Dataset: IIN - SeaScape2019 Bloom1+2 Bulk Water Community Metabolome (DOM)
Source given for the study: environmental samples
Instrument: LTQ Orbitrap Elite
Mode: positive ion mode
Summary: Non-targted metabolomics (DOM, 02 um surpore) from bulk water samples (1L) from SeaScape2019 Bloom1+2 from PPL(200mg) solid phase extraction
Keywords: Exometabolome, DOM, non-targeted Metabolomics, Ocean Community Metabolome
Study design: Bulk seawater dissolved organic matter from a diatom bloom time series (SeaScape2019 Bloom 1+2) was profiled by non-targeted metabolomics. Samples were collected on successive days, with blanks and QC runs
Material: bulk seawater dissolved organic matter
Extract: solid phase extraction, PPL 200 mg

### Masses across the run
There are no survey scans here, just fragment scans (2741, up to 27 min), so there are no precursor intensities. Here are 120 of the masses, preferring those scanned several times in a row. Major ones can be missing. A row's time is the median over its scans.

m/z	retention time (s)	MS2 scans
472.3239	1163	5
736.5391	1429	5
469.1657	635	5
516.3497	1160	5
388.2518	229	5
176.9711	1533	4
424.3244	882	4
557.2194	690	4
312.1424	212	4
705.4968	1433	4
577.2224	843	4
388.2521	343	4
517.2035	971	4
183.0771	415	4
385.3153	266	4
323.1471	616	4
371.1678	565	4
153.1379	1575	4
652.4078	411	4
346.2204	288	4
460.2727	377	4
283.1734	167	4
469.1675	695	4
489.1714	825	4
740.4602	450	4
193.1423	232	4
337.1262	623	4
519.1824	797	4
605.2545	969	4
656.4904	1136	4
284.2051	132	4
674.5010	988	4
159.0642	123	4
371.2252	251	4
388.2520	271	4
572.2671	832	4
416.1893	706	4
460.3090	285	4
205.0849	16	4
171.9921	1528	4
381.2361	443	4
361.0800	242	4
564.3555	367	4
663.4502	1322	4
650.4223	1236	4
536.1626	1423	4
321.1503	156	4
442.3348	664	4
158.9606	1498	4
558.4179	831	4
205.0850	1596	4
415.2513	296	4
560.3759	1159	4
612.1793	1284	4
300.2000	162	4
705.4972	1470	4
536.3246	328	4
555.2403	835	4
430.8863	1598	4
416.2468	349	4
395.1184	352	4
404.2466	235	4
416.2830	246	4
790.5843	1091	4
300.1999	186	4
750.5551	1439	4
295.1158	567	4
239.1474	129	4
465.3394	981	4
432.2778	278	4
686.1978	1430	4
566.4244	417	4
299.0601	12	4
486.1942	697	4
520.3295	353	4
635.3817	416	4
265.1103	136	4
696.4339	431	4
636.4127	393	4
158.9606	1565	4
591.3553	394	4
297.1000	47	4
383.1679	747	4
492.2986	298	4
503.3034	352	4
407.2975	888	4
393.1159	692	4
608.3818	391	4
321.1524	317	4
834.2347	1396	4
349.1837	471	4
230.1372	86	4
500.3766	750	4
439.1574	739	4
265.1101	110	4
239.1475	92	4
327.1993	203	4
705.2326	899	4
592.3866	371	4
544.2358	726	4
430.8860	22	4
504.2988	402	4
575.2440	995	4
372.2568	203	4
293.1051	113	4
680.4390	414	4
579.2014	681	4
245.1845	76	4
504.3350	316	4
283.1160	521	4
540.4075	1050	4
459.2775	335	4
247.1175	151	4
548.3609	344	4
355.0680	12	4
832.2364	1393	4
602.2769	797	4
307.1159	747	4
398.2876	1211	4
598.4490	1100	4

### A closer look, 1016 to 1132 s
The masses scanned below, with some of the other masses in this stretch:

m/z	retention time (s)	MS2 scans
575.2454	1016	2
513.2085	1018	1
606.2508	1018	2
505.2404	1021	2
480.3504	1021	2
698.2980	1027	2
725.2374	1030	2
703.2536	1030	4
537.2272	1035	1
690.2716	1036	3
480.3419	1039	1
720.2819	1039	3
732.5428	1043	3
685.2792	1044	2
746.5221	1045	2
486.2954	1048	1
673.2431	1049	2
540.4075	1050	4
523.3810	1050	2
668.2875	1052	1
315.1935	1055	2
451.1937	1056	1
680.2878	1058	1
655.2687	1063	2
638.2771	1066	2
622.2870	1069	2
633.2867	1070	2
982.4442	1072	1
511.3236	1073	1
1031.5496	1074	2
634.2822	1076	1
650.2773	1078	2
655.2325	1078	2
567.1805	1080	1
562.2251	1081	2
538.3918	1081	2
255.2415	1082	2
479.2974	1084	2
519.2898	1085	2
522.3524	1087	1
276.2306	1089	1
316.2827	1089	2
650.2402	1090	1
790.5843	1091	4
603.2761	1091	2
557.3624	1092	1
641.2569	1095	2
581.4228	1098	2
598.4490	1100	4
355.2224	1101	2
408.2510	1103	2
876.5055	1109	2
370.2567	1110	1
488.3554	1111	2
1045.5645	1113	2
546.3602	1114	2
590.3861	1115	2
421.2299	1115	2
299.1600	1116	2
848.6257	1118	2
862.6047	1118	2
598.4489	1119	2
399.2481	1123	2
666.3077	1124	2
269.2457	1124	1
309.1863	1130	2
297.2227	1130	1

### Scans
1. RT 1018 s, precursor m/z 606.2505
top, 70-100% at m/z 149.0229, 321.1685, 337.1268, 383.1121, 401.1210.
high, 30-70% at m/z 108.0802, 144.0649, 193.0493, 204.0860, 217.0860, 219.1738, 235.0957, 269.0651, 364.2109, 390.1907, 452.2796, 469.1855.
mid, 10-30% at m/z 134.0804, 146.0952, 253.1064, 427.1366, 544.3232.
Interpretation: The ion is C30H40NO12+. Confidence 0.94.
Peak formulas, by exact mass:
149.0229: C8H5O3+
193.0493: C10H9O4+
204.0860: C8H14NO5+
217.0860: C13H13O3+
219.1738: C15H23O+
235.0957: C13H15O4+
253.1064: C13H17O5+
269.0651: C12H13O7+
321.1685: C18H25O5+
337.1268: C17H21O7+
364.2109: C20H30NO5+
383.1121: C21H19O7+
390.1907: C21H28NO6+
401.1210: C21H21O8+
427.1366: C23H23O8+
469.1855: C26H29O8+

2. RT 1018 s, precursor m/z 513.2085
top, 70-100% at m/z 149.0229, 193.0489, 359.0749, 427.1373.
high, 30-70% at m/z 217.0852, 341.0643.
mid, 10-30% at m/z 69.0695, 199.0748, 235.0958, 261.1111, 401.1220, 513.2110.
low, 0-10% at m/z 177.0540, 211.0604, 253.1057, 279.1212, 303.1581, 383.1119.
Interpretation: Ion formula probably C28H33O9+. Confidence 0.56.
Peak formulas, by exact mass:
69.0695: C5H9+
149.0229: C8H5O3+
193.0489: C10H9O4+
199.0748: C13H11O2+
217.0852: C13H13O3+
235.0958: C13H15O4+
261.1111: C15H17O4+
279.1212: C15H19O5+
341.0643: C18H13O7+
359.0749: C18H15O8+
383.1119: C21H19O7+
401.1220: C21H21O8+
427.1373: C23H23O8+
513.2110: C28H33O9+ precursor

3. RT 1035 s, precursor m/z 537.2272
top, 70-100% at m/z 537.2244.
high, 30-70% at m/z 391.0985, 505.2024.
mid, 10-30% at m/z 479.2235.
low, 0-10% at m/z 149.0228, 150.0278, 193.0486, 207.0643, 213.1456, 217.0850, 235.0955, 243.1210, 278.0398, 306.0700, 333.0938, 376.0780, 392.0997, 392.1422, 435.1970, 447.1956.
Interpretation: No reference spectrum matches. No confident formula. Precursor loses CH4O to 505.2024.

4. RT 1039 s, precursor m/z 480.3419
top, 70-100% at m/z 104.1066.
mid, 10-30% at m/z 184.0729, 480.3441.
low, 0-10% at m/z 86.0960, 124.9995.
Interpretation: The ion is C24H51NO6P+. Confidence 1.00. Likely class: Glycerophospholipids.
Peak formulas, by exact mass:
86.0960: C5H12N+
104.1066: C5H14NO+
184.0729: C5H15NO4P+
480.3441: C24H51NO6P+ precursor

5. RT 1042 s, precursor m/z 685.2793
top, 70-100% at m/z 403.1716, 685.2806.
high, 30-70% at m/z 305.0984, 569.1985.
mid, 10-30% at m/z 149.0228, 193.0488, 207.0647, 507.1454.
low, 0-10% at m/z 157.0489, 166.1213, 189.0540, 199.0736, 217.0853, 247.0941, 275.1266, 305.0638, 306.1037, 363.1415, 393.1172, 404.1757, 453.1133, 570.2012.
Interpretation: Likely formula C34H46O13 ([M+Na]+, ion C34H46NaO13+). Confidence 0.94.
Peak formulas, by exact mass:
149.0228: C8H5O3+
157.0489: C7H9O4+
189.0540: C11H9O3+
193.0488: C10H9O4+
207.0647: C11H11O4+
217.0853: C13H13O3+
305.0984: C14H18NaO6+
403.1716: C20H28NaO7+
453.1133: C22H22NaO9+
507.1454: C22H28NaO12+
569.1985: C28H34NaO11+
685.2806: C34H46NaO13+ precursor

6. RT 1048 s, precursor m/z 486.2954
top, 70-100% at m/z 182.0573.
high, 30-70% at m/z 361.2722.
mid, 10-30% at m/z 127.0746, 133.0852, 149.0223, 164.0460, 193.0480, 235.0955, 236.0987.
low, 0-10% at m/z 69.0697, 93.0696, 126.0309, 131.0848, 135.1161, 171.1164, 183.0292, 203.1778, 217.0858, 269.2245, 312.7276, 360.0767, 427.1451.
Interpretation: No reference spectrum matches. No confident formula. Fragments with one fitting formula: 171.1164 C13H15+, 135.1161 C10H15+, 133.0852 C6H13O3+, 131.0848 C10H11+, 127.0746 C7H11O2+, 93.0696 C7H9+, 69.0697 C5H9+.

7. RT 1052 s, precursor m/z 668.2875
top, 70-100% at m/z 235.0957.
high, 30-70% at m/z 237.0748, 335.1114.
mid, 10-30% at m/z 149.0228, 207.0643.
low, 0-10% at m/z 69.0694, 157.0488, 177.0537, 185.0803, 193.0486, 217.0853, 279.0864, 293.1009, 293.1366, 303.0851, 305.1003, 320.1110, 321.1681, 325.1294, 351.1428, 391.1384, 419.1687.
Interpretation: Likely formula C32H42O14 ([M+NH4]+, ion C32H46NO14+). Confidence 0.94.
Peak formulas, by exact mass:
69.0694: C5H9+
149.0228: C8H5O3+
157.0488: C7H9O4+
185.0803: C9H13O4+
193.0486: C10H9O4+
207.0643: C11H11O4+
235.0957: C13H15O4+
237.0748: C12H13O5+
293.1009: C15H17O6+
293.1366: C16H21O5+
303.0851: C16H15O6+
305.1003: C16H17O6+
320.1110: C16H18NO6+
321.1681: C18H25O5+
335.1114: C17H19O7+
351.1428: C18H23O7+

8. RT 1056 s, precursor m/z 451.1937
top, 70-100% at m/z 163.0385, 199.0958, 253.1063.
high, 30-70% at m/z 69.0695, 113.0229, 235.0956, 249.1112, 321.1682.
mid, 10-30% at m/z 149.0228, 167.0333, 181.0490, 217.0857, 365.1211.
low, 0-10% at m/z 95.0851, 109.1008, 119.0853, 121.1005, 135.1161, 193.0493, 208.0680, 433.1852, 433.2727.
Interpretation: The ion is C23H31O9+. Confidence 0.94. Likely class: Benzene and substituted derivatives.
Peak formulas, by exact mass:
69.0695: C5H9+
113.0229: C5H5O3+
135.1161: C10H15+
149.0228: C8H5O3+
163.0385: C9H7O3+
167.0333: C8H7O4+
181.0490: C9H9O4+
193.0493: C10H9O4+
199.0958: C10H15O4+
217.0857: C13H13O3+
235.0956: C13H15O4+
249.1112: C14H17O4+
253.1063: C13H17O5+
321.1682: C18H25O5+
365.1211: C18H21O8+

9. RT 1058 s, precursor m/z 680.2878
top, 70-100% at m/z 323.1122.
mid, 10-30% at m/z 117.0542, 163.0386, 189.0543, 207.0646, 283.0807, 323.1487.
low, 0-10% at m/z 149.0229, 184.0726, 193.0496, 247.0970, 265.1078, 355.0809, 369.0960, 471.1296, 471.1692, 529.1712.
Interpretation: Likely formula C33H42O14 ([M+NH4]+, ion C33H46NO14+). Confidence 0.96.
Peak formulas, by exact mass:
117.0542: C5H9O3+
149.0229: C8H5O3+
163.0386: C9H7O3+
189.0543: C11H9O3+
207.0646: C11H11O4+
283.0807: C13H15O7+
323.1122: C16H19O7+
323.1487: C17H23O6+
355.0809: C19H15O7+
369.0960: C20H17O7+

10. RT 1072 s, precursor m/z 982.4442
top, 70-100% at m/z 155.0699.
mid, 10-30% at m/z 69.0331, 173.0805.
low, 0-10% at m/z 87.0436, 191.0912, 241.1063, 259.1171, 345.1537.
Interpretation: Likely formula C44H68O23 ([M+NH4]+, ion C44H72NO23+). Confidence 0.90.
Possible structures for C44H68O23 [M+NH4]+ (probability):
19% CC(O)CC(=O)OC(C)CC(=O)OC(C)CC(=O)OC(C)CC(=O)OC(C)CC(=O)OC(C)CC(=O)OC(C)CC(=O)OC(C)CC(=O)OC(C)CC(=O)OC(C)CC(=O)OC(C)CC(=O)O (in silico)
81% something else
Peak formulas, by exact mass:
69.0331: C4H5O+
87.0436: C4H7O2+
155.0699: C8H11O3+
173.0805: C8H13O4+
241.1063: C12H17O5+
259.1171: C12H19O6+

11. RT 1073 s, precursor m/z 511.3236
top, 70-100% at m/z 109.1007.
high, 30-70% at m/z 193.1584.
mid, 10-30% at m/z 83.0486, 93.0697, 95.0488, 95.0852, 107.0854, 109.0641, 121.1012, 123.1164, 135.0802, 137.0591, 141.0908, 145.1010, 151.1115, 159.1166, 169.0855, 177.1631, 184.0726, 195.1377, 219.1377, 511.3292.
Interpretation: Likely formula C28H46O8 ([M+H]+, ion C28H47O8+). Confidence 0.91.
Peak formulas, by exact mass:
83.0486: C5H7O+
93.0697: C7H9+
95.0488: C6H7O+
95.0852: C7H11+
107.0854: C8H11+
109.0641: C7H9O+
109.1007: C8H13+
121.1012: C9H13+
123.1164: C9H15+
135.0802: C9H11O+
137.0591: C8H9O2+
141.0908: C8H13O2+
145.1010: C11H13+
151.1115: C10H15O+
159.1166: C12H15+
169.0855: C9H13O3+
177.1631: C13H21+
193.1584: C13H21O+
195.1377: C12H19O2+
219.1377: C14H19O2+
511.3292: C28H47O8+ precursor

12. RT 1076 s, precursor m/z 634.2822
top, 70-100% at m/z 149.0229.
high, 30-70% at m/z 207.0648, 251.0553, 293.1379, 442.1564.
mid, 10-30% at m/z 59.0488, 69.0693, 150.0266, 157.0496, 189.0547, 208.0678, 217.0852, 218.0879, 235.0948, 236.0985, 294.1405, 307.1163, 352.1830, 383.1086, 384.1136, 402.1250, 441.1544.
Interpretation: Likely formula C32H40O12 ([M+NH4]+, ion C32H44NO12+). Confidence 0.96.
Peak formulas, by exact mass:
59.0488: C3H7O+
69.0693: C5H9+
149.0229: C8H5O3+
157.0496: C7H9O4+
189.0547: C11H9O3+
207.0648: C11H11O4+
217.0852: C13H13O3+
235.0948: C13H15O4+
293.1379: C16H21O5+
307.1163: C16H19O6+

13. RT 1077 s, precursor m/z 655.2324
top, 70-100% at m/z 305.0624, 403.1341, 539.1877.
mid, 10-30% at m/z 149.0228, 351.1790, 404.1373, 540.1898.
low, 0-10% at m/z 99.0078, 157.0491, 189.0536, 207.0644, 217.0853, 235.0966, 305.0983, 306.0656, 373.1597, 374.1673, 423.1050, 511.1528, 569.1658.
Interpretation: Likely formula C32H40O13 ([M+Na]+, ion C32H40NaO13+). Confidence 0.97.
Peak formulas, by exact mass:
149.0228: C8H5O3+
157.0491: C7H9O4+
189.0536: C11H9O3+
207.0644: C11H11O4+
305.0624: C13H14NaO7+
305.0983: C14H18NaO6+
351.1790: C19H27O6+
373.1597: C19H26NaO6+
403.1341: C19H24NaO8+
423.1050: C23H19O8+

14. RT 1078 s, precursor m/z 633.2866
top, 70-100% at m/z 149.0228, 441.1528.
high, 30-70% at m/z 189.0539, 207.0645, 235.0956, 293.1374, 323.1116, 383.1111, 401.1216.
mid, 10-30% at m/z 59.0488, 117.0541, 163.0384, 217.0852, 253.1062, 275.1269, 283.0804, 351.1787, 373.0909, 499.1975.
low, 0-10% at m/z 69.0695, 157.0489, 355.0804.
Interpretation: Likely formula C33H44O12 ([M+H]+, ion C33H45O12+). Confidence 0.92.
Peak formulas, by exact mass:
59.0488: C3H7O+
69.0695: C5H9+
117.0541: C5H9O3+
149.0228: C8H5O3+
157.0489: C7H9O4+
163.0384: C9H7O3+
189.0539: C11H9O3+
207.0645: C11H11O4+
217.0852: C13H13O3+
235.0956: C13H15O4+
253.1062: C13H17O5+
275.1269: C16H19O4+
283.0804: C13H15O7+
293.1374: C16H21O5+
323.1116: C16H19O7+
351.1787: C19H27O6+
355.0804: C19H15O7+
373.0909: C19H17O8+
383.1111: C21H19O7+
401.1216: C21H21O8+
441.1528: C24H25O8+

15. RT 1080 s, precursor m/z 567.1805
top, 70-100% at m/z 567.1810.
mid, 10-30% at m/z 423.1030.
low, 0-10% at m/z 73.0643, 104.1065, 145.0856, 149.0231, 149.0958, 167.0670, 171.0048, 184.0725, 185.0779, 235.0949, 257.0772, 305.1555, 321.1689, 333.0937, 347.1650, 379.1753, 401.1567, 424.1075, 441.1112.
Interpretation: Likely formula C28H32O11 ([M+Na]+, ion C28H32NaO11+). Confidence 0.95. Likely class: Benzene and substituted derivatives.
Peak formulas, by exact mass:
73.0643: C4H9O+
145.0856: C7H13O3+
149.0231: C8H5O3+
167.0670: C7H12NaO3+
235.0949: C13H15O4+
257.0772: C13H14NaO4+
321.1689: C18H25O5+
333.0937: C15H18NaO7+
423.1030: C21H20NaO8+
567.1810: C28H32NaO11+ precursor

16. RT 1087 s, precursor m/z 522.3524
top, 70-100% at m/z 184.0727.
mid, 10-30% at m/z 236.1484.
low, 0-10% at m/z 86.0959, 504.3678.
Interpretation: The ion is C26H53NO7P+. Confidence 1.00. Likely class: Glycerophospholipids.
Peak formulas, by exact mass:
184.0727: C5H15NO4P+

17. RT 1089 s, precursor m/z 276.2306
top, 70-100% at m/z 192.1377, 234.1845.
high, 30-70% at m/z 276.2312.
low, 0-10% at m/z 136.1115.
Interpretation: Likely formula C18H29NO ([M+H]+, ion C18H30NO+). Confidence 0.99.
Possible structures for C18H29NO [M+H]+ (probability):
43% N-[2,6-di(propan-2-yl)phenyl]hexanamide, CCCCCC(=O)Nc1c(C(C)C)cccc1C(C)C
7% N-(4-propan-2-ylphenyl)nonanamide, CCCCCCCCC(=O)Nc1ccc(C(C)C)cc1
50% something else
Peak formulas, by exact mass:
192.1377: C12H18NO+
234.1845: C15H24NO+
276.2312: C18H30NO+ precursor

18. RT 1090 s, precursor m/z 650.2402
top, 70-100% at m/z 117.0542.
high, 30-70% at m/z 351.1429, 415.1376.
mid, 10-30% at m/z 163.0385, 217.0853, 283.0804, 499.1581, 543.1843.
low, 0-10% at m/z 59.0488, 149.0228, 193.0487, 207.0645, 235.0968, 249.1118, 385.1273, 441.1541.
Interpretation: Likely formula C31H36O14 ([M+NH4]+, ion C31H40NO14+). Confidence 0.97.
Peak formulas, by exact mass:
59.0488: C3H7O+
117.0542: C5H9O3+
149.0228: C8H5O3+
163.0385: C9H7O3+
193.0487: C10H9O4+
207.0645: C11H11O4+
217.0853: C13H13O3+
283.0804: C13H15O7+
351.1429: C18H23O7+
415.1376: C22H23O8+
441.1541: C24H25O8+
499.1581: C26H27O10+
543.1843: C28H31O11+

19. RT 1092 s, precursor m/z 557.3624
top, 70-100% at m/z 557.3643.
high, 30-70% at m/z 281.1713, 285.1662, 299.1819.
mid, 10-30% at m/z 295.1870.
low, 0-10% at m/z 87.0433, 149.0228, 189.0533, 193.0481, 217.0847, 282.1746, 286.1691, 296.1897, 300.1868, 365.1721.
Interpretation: Likely formula C28H54O9 ([M+Na]+, ion C28H54NaO9+). Confidence 0.92.
Peak formulas, by exact mass:
149.0228: C8H5O3+
281.1713: C14H26NaO4+
285.1662: C13H26NaO5+
295.1870: C15H28NaO4+
299.1819: C14H28NaO5+
557.3643: C28H54NaO9+ precursor

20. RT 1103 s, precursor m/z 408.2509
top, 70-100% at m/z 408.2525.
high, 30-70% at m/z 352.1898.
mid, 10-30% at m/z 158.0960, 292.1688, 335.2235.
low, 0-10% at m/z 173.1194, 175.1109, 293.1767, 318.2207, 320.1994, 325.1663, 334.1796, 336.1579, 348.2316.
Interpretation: The ion is C26H34NO3+. Confidence 1.00.
Peak formulas, by exact mass:
158.0960: C11H12N+
173.1194: C12H15N+•
175.1109: C12H15O+
292.1688: C20H22NO+
293.1767: C20H23NO+•
318.2207: C23H28N+
320.1994: C22H26NO+
334.1796: C22H24NO2+
335.2235: C23H29NO+•
348.2316: C24H30NO+
352.1898: C22H26NO3+
408.2525: C26H34NO3+ precursor

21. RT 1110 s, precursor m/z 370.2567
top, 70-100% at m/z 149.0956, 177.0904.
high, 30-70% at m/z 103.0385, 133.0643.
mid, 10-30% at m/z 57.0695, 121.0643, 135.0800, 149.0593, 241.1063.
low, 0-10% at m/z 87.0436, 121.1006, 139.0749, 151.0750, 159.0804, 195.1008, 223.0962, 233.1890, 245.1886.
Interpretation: The ion is C20H36NO5+. Confidence 0.96.
Peak formulas, by exact mass:
57.0695: C4H9+
87.0436: C4H7O2+
103.0385: C4H7O3+
121.0643: C8H9O+
133.0643: C9H9O+
135.0800: C9H11O+
139.0749: C8H11O2+
149.0593: C9H9O2+
149.0956: C10H13O+
151.0750: C9H11O2+
177.0904: C11H13O2+
195.1008: C11H15O3+
241.1063: C12H17O5+

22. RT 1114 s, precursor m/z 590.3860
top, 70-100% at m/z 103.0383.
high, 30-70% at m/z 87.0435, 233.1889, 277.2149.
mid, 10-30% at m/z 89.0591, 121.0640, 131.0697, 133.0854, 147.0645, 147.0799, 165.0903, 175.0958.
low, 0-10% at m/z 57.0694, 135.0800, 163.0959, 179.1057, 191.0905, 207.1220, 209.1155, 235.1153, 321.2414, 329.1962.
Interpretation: Likely formula C30H52O10 ([M+NH4]+, ion C30H56NO10+). Confidence 0.98. Likely class: Benzene and substituted derivatives.
Possible structures for C30H52O10 [M+NH4]+ (probability):
18% CC(C)(C)CC(C)(C)c1ccc(OCCOCCOCCOCCOCCOCCOCCOCC(=O)O)cc1 (in silico)
7% CCCCCCCCc1ccc(OCCOCCOCCOCCOCCOCCOCCOCC(=O)O)cc1
75% something else
Peak formulas, by exact mass:
57.0694: C4H9+
87.0435: C4H7O2+
89.0591: C4H9O2+
103.0383: C4H7O3+
121.0640: C8H9O+
131.0697: C6H11O3+
133.0854: C6H13O3+
135.0800: C9H11O+
147.0645: C6H11O4+
147.0799: C10H11O+
163.0959: C7H15O4+
165.0903: C10H13O2+
175.0958: C8H15O4+
179.1057: C11H15O2+
191.0905: C8H15O5+
207.1220: C9H19O5+
209.1155: C12H17O3+
233.1889: C16H25O+
277.2149: C18H29O2+
321.2414: C20H33O3+

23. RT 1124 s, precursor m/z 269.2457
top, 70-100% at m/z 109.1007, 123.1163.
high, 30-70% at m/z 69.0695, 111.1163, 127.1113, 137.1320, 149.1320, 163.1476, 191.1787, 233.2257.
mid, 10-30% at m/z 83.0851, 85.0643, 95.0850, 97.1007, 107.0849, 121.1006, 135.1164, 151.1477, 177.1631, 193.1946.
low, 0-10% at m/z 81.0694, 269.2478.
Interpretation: Likely formula C17H32O2 ([M+H]+, ion C17H33O2+). Confidence 0.81.
Possible structures for C17H32O2 [M+H]+ (probability):
12% CC(O)CC1C(C)(O)CCC2C(C)(C)CCCC21C
3% CC1CC(C)(C)C2CCC(C)(O)C(CCO)C2(C)C1
85% something else
Peak formulas, by exact mass:
69.0695: C5H9+
81.0694: C6H9+
83.0851: C6H11+
85.0643: C5H9O+
95.0850: C7H11+
97.1007: C7H13+
107.0849: C8H11+
109.1007: C8H13+
111.1163: C8H15+
121.1006: C9H13+
123.1163: C9H15+
127.1113: C8H15O+
135.1164: C10H15+
137.1320: C10H17+
151.1477: C11H19+
191.1787: C14H23+
193.1946: C14H25+
233.2257: C17H29+
269.2478: C17H33O2+ precursor

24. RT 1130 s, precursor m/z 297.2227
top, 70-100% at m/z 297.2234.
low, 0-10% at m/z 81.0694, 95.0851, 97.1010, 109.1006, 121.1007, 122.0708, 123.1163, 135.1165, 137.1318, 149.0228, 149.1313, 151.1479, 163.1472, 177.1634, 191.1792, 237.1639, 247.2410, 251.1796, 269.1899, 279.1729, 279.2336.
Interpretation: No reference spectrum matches. No confident formula. Fragments with one fitting formula: 163.1472 C12H19+, 151.1479 C11H19+, 137.1318 C10H17+, 135.1165 C10H15+, 123.1163 C9H15+, 121.1007 C9H13+, 109.1006 C8H13+, 97.1010 C7H13+, 95.0851 C7H11+, 81.0694 C6H9+.

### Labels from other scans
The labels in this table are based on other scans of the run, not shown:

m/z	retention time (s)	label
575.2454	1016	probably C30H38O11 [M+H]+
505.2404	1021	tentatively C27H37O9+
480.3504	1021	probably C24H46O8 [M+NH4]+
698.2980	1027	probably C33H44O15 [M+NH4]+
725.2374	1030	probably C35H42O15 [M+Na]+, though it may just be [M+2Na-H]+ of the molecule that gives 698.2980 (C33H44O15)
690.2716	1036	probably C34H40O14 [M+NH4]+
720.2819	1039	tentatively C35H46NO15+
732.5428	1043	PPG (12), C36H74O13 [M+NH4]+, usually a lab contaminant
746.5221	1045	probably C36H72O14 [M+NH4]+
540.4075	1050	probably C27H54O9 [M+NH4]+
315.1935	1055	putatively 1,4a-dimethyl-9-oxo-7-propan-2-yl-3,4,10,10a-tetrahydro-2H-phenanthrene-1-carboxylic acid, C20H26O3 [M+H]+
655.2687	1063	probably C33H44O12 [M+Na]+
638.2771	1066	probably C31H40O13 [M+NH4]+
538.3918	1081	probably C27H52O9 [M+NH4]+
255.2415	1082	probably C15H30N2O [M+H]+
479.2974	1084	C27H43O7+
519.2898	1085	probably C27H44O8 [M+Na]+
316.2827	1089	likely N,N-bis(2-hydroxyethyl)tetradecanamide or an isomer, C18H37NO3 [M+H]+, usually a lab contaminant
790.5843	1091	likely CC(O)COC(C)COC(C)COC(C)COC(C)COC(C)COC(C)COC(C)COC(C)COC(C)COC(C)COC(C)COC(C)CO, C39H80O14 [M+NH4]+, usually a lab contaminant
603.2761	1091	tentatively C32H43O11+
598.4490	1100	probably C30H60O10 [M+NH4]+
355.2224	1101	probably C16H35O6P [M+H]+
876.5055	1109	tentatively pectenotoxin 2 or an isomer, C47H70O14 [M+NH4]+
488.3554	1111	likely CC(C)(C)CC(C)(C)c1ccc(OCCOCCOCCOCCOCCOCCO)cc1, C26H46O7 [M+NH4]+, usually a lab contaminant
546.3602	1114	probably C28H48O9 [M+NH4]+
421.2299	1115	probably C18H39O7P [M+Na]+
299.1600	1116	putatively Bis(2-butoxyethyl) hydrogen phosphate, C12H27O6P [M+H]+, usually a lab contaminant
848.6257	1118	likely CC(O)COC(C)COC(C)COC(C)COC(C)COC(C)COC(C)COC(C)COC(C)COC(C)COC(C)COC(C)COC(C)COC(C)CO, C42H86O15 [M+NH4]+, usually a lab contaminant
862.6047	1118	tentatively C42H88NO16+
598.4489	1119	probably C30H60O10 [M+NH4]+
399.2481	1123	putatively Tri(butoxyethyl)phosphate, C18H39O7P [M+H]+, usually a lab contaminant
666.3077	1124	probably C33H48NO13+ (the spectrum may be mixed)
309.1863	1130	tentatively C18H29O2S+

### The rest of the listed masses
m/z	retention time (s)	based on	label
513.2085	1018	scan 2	tentatively C28H33O9+
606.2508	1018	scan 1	C30H40NO12+
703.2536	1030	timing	probably [M+Na]+ of the molecule that gives 698.2980 (C33H44O15)
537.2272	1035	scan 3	unlabelled
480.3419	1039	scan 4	C24H51NO6P+
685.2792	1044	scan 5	probably C34H46O13 [M+Na]+
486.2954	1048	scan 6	unlabelled
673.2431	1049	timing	probably [M+Na]+ of the molecule that gives 668.2875 (C32H42O14)
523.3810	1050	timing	probably [M+H]+ of the molecule that gives 540.4075 (C27H54O9)
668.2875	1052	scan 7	probably C32H42O14 [M+NH4]+
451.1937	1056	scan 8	C23H31O9+
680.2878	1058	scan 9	probably C33H42O14 [M+NH4]+
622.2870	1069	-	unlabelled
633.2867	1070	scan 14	probably C33H44O12 [M+H]+
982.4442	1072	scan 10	probably C44H68O23 [M+NH4]+
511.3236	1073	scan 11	probably C28H46O8 [M+H]+
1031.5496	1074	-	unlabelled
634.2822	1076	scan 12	probably C32H40O12 [M+NH4]+
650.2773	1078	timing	probably [M+NH4]+ of the molecule that gives 655.2325 (C32H40O13)
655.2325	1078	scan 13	probably C32H40O13 [M+Na]+
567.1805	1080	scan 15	probably C28H32O11 [M+Na]+
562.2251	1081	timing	probably [M+NH4]+ of the molecule that gives 567.1805 (C28H32O11)
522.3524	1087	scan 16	C26H53NO7P+
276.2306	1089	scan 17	probably C18H29NO [M+H]+
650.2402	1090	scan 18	probably C31H36O14 [M+NH4]+
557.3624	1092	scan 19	probably C28H54O9 [M+Na]+
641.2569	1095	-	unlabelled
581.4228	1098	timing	probably [M+H]+ of the molecule that gives 598.4490 (C30H60O10)
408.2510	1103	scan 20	C26H34NO3+
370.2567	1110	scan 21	C20H36NO5+
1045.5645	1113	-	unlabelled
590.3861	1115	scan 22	probably C30H52O10 [M+NH4]+
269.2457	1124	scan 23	probably C17H32O2 [M+H]+
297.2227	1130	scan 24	unlabelled

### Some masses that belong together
- At 1027 s, 2 masses probably come from one molecule, C33H44O15: 698.2980 [M+NH4]+ and 703.2536 [M+Na]+.
- At 1050 s, 2 masses probably come from one molecule, C27H54O9: 540.4075 [M+NH4]+ and 523.3810 [M+H]+.
- At 1052 s, 2 masses probably come from one molecule, C32H42O14: 668.2875 [M+NH4]+ and 673.2431 [M+Na]+.
- At 1078 s, 2 masses probably come from one molecule, C32H40O13: 655.2325 [M+Na]+ and 650.2773 [M+NH4]+.
- At 1080 s, 2 masses probably come from one molecule, C28H32O11: 567.1805 [M+Na]+ and 562.2251 [M+NH4]+.
- At 1100 s, 2 masses probably come from one molecule, C30H60O10: 598.4490 [M+NH4]+ and 581.4228 [M+H]+.